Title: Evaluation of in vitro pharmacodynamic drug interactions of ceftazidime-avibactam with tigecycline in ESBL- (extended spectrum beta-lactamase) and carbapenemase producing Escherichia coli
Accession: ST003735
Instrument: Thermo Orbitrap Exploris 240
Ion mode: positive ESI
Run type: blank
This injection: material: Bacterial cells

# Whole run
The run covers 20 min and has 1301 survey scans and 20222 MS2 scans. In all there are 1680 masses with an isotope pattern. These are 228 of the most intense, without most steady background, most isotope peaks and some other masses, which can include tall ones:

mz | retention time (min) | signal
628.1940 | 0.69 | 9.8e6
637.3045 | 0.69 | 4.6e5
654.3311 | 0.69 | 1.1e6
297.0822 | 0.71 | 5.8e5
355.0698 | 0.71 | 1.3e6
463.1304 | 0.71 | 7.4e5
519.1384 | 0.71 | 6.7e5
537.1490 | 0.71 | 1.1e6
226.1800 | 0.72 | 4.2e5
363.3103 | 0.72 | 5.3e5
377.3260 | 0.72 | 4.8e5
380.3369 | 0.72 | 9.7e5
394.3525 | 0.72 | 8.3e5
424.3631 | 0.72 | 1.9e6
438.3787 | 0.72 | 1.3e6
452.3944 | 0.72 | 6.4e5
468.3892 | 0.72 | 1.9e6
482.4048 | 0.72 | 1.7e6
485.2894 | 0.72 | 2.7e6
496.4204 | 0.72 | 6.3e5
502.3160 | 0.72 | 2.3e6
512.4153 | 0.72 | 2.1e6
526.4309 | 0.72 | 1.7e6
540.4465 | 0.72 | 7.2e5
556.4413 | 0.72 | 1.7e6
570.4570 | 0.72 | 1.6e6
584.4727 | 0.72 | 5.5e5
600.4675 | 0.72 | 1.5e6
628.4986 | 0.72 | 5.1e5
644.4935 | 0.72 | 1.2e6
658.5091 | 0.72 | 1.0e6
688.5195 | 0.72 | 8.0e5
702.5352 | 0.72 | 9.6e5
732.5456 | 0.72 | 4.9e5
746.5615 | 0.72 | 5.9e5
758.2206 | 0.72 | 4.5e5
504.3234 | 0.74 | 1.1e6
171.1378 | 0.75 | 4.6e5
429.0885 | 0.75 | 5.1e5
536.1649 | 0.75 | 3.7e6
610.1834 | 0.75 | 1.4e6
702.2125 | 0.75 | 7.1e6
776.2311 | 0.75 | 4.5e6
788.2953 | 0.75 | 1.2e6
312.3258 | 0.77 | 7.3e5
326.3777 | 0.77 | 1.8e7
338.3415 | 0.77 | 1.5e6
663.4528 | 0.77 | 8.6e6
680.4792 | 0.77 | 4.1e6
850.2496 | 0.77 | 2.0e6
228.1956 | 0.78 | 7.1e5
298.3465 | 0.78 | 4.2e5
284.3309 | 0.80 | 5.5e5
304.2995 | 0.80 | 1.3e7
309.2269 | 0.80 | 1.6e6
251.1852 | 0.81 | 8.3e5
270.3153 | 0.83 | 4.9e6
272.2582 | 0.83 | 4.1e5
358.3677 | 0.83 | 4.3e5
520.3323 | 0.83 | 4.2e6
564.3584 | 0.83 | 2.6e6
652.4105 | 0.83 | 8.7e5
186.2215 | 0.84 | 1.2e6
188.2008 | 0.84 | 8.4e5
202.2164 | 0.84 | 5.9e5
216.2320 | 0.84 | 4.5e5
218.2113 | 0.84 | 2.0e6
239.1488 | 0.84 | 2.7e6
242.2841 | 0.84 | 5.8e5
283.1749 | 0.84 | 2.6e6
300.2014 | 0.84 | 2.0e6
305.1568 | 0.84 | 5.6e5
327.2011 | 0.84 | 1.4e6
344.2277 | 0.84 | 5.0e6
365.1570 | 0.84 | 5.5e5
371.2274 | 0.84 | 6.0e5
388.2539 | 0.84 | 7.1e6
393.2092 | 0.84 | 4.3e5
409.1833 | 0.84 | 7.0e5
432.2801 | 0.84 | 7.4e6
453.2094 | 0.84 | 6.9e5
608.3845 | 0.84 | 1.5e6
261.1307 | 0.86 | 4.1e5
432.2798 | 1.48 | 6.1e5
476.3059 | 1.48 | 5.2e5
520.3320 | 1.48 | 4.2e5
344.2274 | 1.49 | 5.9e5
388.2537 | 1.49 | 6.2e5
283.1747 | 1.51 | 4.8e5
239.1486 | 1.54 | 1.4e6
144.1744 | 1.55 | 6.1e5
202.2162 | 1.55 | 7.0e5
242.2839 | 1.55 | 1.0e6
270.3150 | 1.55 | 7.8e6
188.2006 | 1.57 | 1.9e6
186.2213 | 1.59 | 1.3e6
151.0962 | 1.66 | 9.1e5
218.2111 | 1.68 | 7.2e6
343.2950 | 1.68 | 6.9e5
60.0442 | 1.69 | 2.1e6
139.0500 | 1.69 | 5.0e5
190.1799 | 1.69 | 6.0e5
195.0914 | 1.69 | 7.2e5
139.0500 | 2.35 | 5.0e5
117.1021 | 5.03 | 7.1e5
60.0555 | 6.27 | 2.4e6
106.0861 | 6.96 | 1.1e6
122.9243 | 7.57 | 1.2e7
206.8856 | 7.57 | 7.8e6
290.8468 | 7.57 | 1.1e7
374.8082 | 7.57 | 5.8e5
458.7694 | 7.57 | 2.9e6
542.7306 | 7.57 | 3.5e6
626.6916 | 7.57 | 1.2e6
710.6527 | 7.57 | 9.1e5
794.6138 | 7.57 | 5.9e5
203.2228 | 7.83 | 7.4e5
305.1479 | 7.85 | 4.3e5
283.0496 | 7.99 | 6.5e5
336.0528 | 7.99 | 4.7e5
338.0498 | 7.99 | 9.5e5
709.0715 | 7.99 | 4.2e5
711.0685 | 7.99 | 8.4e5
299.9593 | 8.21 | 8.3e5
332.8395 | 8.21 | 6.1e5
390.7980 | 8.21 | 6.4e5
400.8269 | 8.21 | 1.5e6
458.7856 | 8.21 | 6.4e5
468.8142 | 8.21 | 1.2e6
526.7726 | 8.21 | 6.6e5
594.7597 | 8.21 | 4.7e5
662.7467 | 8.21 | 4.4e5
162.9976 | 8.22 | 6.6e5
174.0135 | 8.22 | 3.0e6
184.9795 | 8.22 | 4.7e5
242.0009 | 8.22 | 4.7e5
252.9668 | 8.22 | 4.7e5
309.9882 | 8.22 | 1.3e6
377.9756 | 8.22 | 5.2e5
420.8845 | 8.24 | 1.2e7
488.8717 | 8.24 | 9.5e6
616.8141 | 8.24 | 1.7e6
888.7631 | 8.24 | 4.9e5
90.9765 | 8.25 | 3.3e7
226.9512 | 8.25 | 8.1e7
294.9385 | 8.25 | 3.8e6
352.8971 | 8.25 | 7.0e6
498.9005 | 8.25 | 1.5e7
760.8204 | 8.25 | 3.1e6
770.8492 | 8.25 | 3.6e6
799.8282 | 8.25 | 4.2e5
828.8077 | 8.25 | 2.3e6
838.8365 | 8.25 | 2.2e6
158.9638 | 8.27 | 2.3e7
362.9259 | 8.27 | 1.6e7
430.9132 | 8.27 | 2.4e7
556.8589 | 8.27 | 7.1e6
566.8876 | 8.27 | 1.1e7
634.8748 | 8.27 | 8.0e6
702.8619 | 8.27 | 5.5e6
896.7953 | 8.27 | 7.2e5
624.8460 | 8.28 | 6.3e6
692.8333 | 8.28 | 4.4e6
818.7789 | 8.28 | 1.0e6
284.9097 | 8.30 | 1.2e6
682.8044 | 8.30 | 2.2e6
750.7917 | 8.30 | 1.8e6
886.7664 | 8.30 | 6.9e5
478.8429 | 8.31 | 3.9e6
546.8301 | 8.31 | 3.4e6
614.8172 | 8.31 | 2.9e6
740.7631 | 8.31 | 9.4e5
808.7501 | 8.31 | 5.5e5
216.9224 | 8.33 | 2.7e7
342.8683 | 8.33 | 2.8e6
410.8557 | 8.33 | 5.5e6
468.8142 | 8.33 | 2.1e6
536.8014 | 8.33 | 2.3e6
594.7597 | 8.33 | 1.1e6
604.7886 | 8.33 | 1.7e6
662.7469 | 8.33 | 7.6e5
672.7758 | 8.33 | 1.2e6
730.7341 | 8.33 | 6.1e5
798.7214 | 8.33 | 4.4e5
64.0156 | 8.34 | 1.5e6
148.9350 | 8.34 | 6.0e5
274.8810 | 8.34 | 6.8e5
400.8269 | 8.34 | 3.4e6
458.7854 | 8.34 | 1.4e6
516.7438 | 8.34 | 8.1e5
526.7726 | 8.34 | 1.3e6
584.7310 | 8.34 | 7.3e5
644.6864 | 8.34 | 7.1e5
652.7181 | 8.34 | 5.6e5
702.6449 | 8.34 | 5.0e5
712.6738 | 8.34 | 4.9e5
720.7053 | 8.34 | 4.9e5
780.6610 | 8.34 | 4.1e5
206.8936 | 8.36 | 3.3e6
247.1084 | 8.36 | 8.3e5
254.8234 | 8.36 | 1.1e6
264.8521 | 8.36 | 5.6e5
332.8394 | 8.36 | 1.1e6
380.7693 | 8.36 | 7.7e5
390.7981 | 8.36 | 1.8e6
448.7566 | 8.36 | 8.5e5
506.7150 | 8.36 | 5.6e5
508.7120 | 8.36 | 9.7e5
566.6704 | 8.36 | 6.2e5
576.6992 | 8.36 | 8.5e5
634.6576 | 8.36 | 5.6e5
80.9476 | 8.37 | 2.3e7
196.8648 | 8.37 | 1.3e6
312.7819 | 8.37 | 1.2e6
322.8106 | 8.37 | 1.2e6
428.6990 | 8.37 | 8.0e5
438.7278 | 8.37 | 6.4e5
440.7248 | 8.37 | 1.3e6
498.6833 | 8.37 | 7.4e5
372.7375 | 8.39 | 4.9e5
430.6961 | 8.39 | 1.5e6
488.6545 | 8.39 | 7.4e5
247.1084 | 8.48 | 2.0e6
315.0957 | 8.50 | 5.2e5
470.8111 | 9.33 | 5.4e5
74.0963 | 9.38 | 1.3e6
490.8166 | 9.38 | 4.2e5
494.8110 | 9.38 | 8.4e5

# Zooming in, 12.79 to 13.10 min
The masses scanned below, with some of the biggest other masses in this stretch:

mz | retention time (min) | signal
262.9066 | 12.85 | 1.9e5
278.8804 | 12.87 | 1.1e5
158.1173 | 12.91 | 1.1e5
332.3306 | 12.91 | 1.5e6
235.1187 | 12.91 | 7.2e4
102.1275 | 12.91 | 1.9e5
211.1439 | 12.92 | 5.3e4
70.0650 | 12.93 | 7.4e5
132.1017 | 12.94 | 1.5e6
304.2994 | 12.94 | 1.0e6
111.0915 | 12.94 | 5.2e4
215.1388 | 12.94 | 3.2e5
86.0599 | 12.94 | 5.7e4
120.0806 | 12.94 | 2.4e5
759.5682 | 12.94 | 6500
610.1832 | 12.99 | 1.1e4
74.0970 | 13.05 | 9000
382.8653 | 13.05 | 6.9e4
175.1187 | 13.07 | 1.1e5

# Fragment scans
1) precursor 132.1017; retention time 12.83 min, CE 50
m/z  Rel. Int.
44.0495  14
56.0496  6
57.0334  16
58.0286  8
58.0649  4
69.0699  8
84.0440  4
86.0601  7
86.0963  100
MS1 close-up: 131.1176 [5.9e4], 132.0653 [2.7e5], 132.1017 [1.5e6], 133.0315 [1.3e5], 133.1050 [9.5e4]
[M+H]+ of C6H13NO2; probably Leucine, CC(C)CC(N)C(=O)O or a near isomer. Estimated probability 0.84. Class: Carboxylic acids and derivatives.
Peaks:
- 44.0495 C2H6N+ (loss of C4H8O2)
- 56.0496 C3H6N+ (loss of C3H8O2)
- 57.0334 C3H5O+ (loss of C3H9NO)
- 58.0286 C2H4NO+ (loss of C4H10O)
- 58.0649 C3H8N+ (loss of C3H6O2)
- 69.0699 C5H9+ (loss of CH5NO2)
- 84.0440 C4H6NO+
- 86.0601 C4H8NO+ (loss of C2H6O)
- 86.0963 C5H12N+ (loss of CH2O2)

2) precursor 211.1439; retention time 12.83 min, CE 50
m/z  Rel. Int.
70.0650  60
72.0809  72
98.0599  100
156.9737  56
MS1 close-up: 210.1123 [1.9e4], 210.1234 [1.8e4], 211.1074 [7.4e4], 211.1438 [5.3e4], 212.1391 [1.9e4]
Likely formula C11H18N2O2 ([M+H]+, ion C11H19N2O2+). Estimated probability 0.87. The spectrum may be mixed.
Peaks:
- 70.0650 C4H8N+
- 72.0809 C4H10N+
- 98.0599 C5H8NO+
Structure candidates for C11H18N2O2 [M+H]+, most likely first:
- Cyclo(proline-leucine), CC(C)CC1NC(=O)C2CCCN2C1=O (10%)
- something else (90%)

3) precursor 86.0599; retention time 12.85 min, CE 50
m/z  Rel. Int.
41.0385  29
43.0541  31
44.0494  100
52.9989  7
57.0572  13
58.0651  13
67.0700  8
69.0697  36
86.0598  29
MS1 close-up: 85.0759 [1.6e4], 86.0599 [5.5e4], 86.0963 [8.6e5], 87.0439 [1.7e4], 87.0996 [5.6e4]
Likely formula C4H7NO ([M+H]+, ion C4H8NO+). Estimated probability 0.89. The spectrum may be mixed.
Peaks:
- 41.0385 C3H5+ (loss of CH3NO)
- 43.0541 C3H7+ (loss of HNCO)
- 44.0494 C2H6N+ (loss of C2H2O)
- 58.0651 C3H8N+ (loss of CO)
- 86.0598 C4H8NO+ (precursor)
Structure candidates for C4H7NO [M+H]+, most likely first:
- pyrrolidin-3-one, O=C1CCNC1 (10%)
- 2-methylazetidin-3-one, CC1NCC1=O (3%)
- something else (87%)

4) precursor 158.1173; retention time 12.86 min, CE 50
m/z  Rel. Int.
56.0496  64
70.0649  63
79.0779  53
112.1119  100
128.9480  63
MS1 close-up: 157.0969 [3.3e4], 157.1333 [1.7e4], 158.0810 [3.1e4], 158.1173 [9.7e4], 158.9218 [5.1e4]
Likely formula C8H15NO2 ([M+H]+, ion C8H16NO2+). Estimated probability 0.82.
Peaks:
- 56.0496 C3H6N+
- 70.0649 C4H8N+ (loss of C4H8O2)
- 112.1119 C7H14N+ (loss of CH2O2)

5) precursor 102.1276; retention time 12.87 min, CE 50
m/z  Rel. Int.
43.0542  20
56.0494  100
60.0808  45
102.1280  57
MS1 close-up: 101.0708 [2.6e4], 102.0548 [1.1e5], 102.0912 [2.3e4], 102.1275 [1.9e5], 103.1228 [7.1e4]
Likely formula C6H15N ([M+H]+, ion C6H16N+).

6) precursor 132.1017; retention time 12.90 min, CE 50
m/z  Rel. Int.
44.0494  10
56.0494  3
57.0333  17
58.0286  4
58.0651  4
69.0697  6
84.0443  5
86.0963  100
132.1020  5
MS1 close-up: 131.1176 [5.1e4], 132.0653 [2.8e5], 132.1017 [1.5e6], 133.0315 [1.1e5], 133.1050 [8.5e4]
[M+H]+ of C6H13NO2; probably Leucine, CC(C)CC(N)C(=O)O or a near isomer. Estimated probability 0.83.
Peaks:
- 44.0494 C2H6N+ (loss of C4H8O2)
- 57.0333 C3H5O+ (loss of C3H9NO)
- 58.0286 C2H4NO+ (loss of C4H10O)
- 58.0651 C3H8N+ (loss of C3H6O2)
- 69.0697 C5H9+ (loss of CH5NO2)
- 84.0443 C4H6NO+
- 86.0963 C5H12N+ (loss of CH2O2)
- 132.1020 C6H14NO2+ (precursor)

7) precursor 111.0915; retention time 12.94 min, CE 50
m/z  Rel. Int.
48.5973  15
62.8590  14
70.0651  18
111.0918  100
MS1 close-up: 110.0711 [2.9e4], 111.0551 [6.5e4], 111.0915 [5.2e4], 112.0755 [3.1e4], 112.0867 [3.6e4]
Composition C6H11N2+; not identified further. A better scan would help confirm this. The spectrum may be mixed.

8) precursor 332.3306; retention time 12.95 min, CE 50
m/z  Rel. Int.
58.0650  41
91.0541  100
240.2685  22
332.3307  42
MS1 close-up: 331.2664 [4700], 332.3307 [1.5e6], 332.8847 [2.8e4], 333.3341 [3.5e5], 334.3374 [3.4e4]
Composition C23H42N+; not identified further. Estimated probability 1.00.
Peaks:
- 58.0650 C3H8N+
- 91.0541 C7H7+
- 240.2685 C16H34N+ (loss of C7H8)
- 332.3307 C23H42N+ (precursor)

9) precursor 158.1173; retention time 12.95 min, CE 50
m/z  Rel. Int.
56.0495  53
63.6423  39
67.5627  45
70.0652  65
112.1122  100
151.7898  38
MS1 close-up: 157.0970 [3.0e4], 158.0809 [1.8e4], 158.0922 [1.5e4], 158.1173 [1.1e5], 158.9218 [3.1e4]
Likely formula C8H15NO2 ([M+H]+, ion C8H16NO2+). Estimated probability 0.72.
Peaks:
- 56.0495 C3H6N+
- 70.0652 C4H8N+ (loss of C4H8O2)
- 112.1122 C7H14N+ (loss of CH2O2)

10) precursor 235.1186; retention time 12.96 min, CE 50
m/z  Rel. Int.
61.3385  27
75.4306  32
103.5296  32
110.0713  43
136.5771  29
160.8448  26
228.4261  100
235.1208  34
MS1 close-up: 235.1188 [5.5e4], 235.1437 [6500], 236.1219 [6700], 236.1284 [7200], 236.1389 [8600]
Composition C11H15N4O2+; not identified further. A better scan would help confirm this. Much of the strong signal is not assigned to this ion.

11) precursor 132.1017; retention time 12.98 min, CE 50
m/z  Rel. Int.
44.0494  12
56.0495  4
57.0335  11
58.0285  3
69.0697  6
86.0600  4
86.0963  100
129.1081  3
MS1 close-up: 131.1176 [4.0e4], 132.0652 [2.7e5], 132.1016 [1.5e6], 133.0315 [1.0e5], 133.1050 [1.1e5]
[M+H]+ of C6H13NO2; probably Leucine, CC(C)CC(N)C(=O)O or a near isomer. Estimated probability 0.84.
Peaks:
- 44.0494 C2H6N+ (loss of C4H8O2)
- 56.0495 C3H6N+ (loss of C3H8O2)
- 57.0335 C3H5O+ (loss of C3H9NO)
- 69.0697 C5H9+ (loss of CH5NO2)
- 86.0963 C5H12N+ (loss of CH2O2)

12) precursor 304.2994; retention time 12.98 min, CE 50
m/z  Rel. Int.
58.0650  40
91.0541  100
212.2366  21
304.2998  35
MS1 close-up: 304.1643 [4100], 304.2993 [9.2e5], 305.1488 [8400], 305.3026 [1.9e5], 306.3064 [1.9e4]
[M]+ of C21H38N: Benzododecinium, CCCCCCCCCCCC[N+](C)(C)Cc1ccccc1, or an isomer much like it. Estimated probability 0.97.
Peaks:
- 58.0650 C3H8N+
- 91.0541 C7H7+
- 212.2366 C14H30N+ (loss of C7H8)
- 304.2998 C21H38N+ (precursor)

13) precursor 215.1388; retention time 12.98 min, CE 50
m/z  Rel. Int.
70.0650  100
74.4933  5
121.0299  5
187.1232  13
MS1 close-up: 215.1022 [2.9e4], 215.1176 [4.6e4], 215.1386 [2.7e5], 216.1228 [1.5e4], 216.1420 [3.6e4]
Tentative composition C10H19N2O3+. Estimated probability 0.87. Class: Carboxylic acids and derivatives.
Peaks:
- 70.0650 C4H8N+

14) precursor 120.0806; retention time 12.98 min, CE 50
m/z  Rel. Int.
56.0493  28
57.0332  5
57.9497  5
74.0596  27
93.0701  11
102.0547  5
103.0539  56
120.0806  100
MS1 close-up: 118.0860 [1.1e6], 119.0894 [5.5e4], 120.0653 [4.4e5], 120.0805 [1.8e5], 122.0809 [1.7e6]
Composition C8H10N+; not identified further. Possibly formed in the source. Estimated probability 1.00.
Peaks:
- 56.0493 C3H6N+ (loss of C5H4)
- 93.0701 C7H9+ (loss of HCN)
- 103.0539 C8H7+ (loss of NH3)
- 120.0806 C8H10N+ (precursor)

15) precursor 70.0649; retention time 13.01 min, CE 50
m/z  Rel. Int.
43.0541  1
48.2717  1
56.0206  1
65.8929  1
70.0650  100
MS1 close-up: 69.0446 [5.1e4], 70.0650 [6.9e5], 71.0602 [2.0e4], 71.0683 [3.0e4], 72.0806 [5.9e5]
Composition C4H8N+; not identified further. A better scan would help confirm this.

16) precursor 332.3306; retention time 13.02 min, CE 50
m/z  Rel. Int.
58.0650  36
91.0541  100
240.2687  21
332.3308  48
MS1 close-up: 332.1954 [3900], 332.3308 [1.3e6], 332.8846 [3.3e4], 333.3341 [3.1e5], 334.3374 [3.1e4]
Composition C23H42N+; not identified further. Estimated probability 1.00. Class: Benzene and substituted derivatives.
Peaks:
- 58.0650 C3H8N+
- 91.0541 C7H7+
- 240.2687 C16H34N+ (loss of C7H8)
- 332.3308 C23H42N+ (precursor)

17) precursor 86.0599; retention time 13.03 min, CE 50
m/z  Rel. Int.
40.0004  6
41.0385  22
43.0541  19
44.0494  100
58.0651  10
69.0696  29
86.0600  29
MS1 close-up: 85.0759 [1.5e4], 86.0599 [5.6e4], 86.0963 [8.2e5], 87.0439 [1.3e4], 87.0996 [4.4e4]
Likely formula C4H7NO ([M+H]+, ion C4H8NO+). Estimated probability 0.85. The spectrum may be mixed.
Peaks:
- 41.0385 C3H5+ (loss of CH3NO)
- 43.0541 C3H7+ (loss of HNCO)
- 44.0494 C2H6N+ (loss of C2H2O)
- 58.0651 C3H8N+ (loss of CO)
- 86.0600 C4H8NO+ (precursor)

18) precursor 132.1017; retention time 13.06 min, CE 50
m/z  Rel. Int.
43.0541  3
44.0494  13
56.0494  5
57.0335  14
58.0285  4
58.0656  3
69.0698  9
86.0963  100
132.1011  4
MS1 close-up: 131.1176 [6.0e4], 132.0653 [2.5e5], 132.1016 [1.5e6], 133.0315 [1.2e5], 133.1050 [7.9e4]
[M+H]+ of C6H13NO2; probably Leucine, CC(C)CC(N)C(=O)O or a near isomer. Estimated probability 0.84.
Peaks:
- 44.0494 C2H6N+ (loss of C4H8O2)
- 56.0494 C3H6N+ (loss of C3H8O2)
- 57.0335 C3H5O+ (loss of C3H9NO)
- 69.0698 C5H9+ (loss of CH5NO2)
- 86.0963 C5H12N+ (loss of CH2O2)
- 132.1011 C6H14NO2+ (precursor)

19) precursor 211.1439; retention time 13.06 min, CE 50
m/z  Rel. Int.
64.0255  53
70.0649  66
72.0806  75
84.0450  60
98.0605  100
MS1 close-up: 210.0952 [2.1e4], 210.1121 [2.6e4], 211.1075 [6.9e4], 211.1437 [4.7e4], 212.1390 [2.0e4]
Likely formula C11H18N2O2 ([M+H]+, ion C11H19N2O2+). Estimated probability 0.78. The spectrum may be mixed.
Peaks:
- 70.0649 C4H8N+
- 72.0806 C4H10N+
- 84.0450 C4H6NO+
- 98.0605 C5H8NO+

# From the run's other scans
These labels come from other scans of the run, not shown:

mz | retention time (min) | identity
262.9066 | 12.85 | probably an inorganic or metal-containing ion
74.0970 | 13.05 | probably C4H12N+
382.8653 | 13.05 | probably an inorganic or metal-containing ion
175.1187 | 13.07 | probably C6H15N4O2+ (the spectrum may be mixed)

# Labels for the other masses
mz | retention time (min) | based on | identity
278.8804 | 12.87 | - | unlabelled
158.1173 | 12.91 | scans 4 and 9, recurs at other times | probably C8H15NO2 [M+H]+ (perhaps background, or a peak's tail)
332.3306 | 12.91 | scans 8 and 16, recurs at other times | C23H42N+ (perhaps background, or a peak's tail)
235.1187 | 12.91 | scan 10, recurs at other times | probably C11H15N4O2+ (the spectrum may be mixed) (perhaps background, or a peak's tail)
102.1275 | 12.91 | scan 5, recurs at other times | probably C6H15N [M+H]+ (perhaps background, or a peak's tail)
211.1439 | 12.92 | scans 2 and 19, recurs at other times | probably C11H18N2O2 [M+H]+ (the spectrum may be mixed) (perhaps background, or a peak's tail)
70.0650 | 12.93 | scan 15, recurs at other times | probably C4H8N+ (perhaps background, or a peak's tail)
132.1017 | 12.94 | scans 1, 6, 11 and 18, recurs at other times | likely Leucine or an isomer, C6H13NO2 [M+H]+ (perhaps background, or a peak's tail)
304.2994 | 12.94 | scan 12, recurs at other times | Benzododecinium or an isomer, C21H38N [M]+, usually a lab contaminant (perhaps background, or a peak's tail)
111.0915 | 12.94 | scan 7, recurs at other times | probably C6H11N2+ (the spectrum may be mixed) (perhaps background, or a peak's tail)
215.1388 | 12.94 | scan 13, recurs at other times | tentatively C10H19N2O3+ (perhaps background, or a peak's tail)
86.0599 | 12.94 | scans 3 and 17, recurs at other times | probably C4H7NO [M+H]+ (the spectrum may be mixed) (perhaps background, or a peak's tail)
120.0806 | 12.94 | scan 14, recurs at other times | C8H10N+ (perhaps background, or a peak's tail)
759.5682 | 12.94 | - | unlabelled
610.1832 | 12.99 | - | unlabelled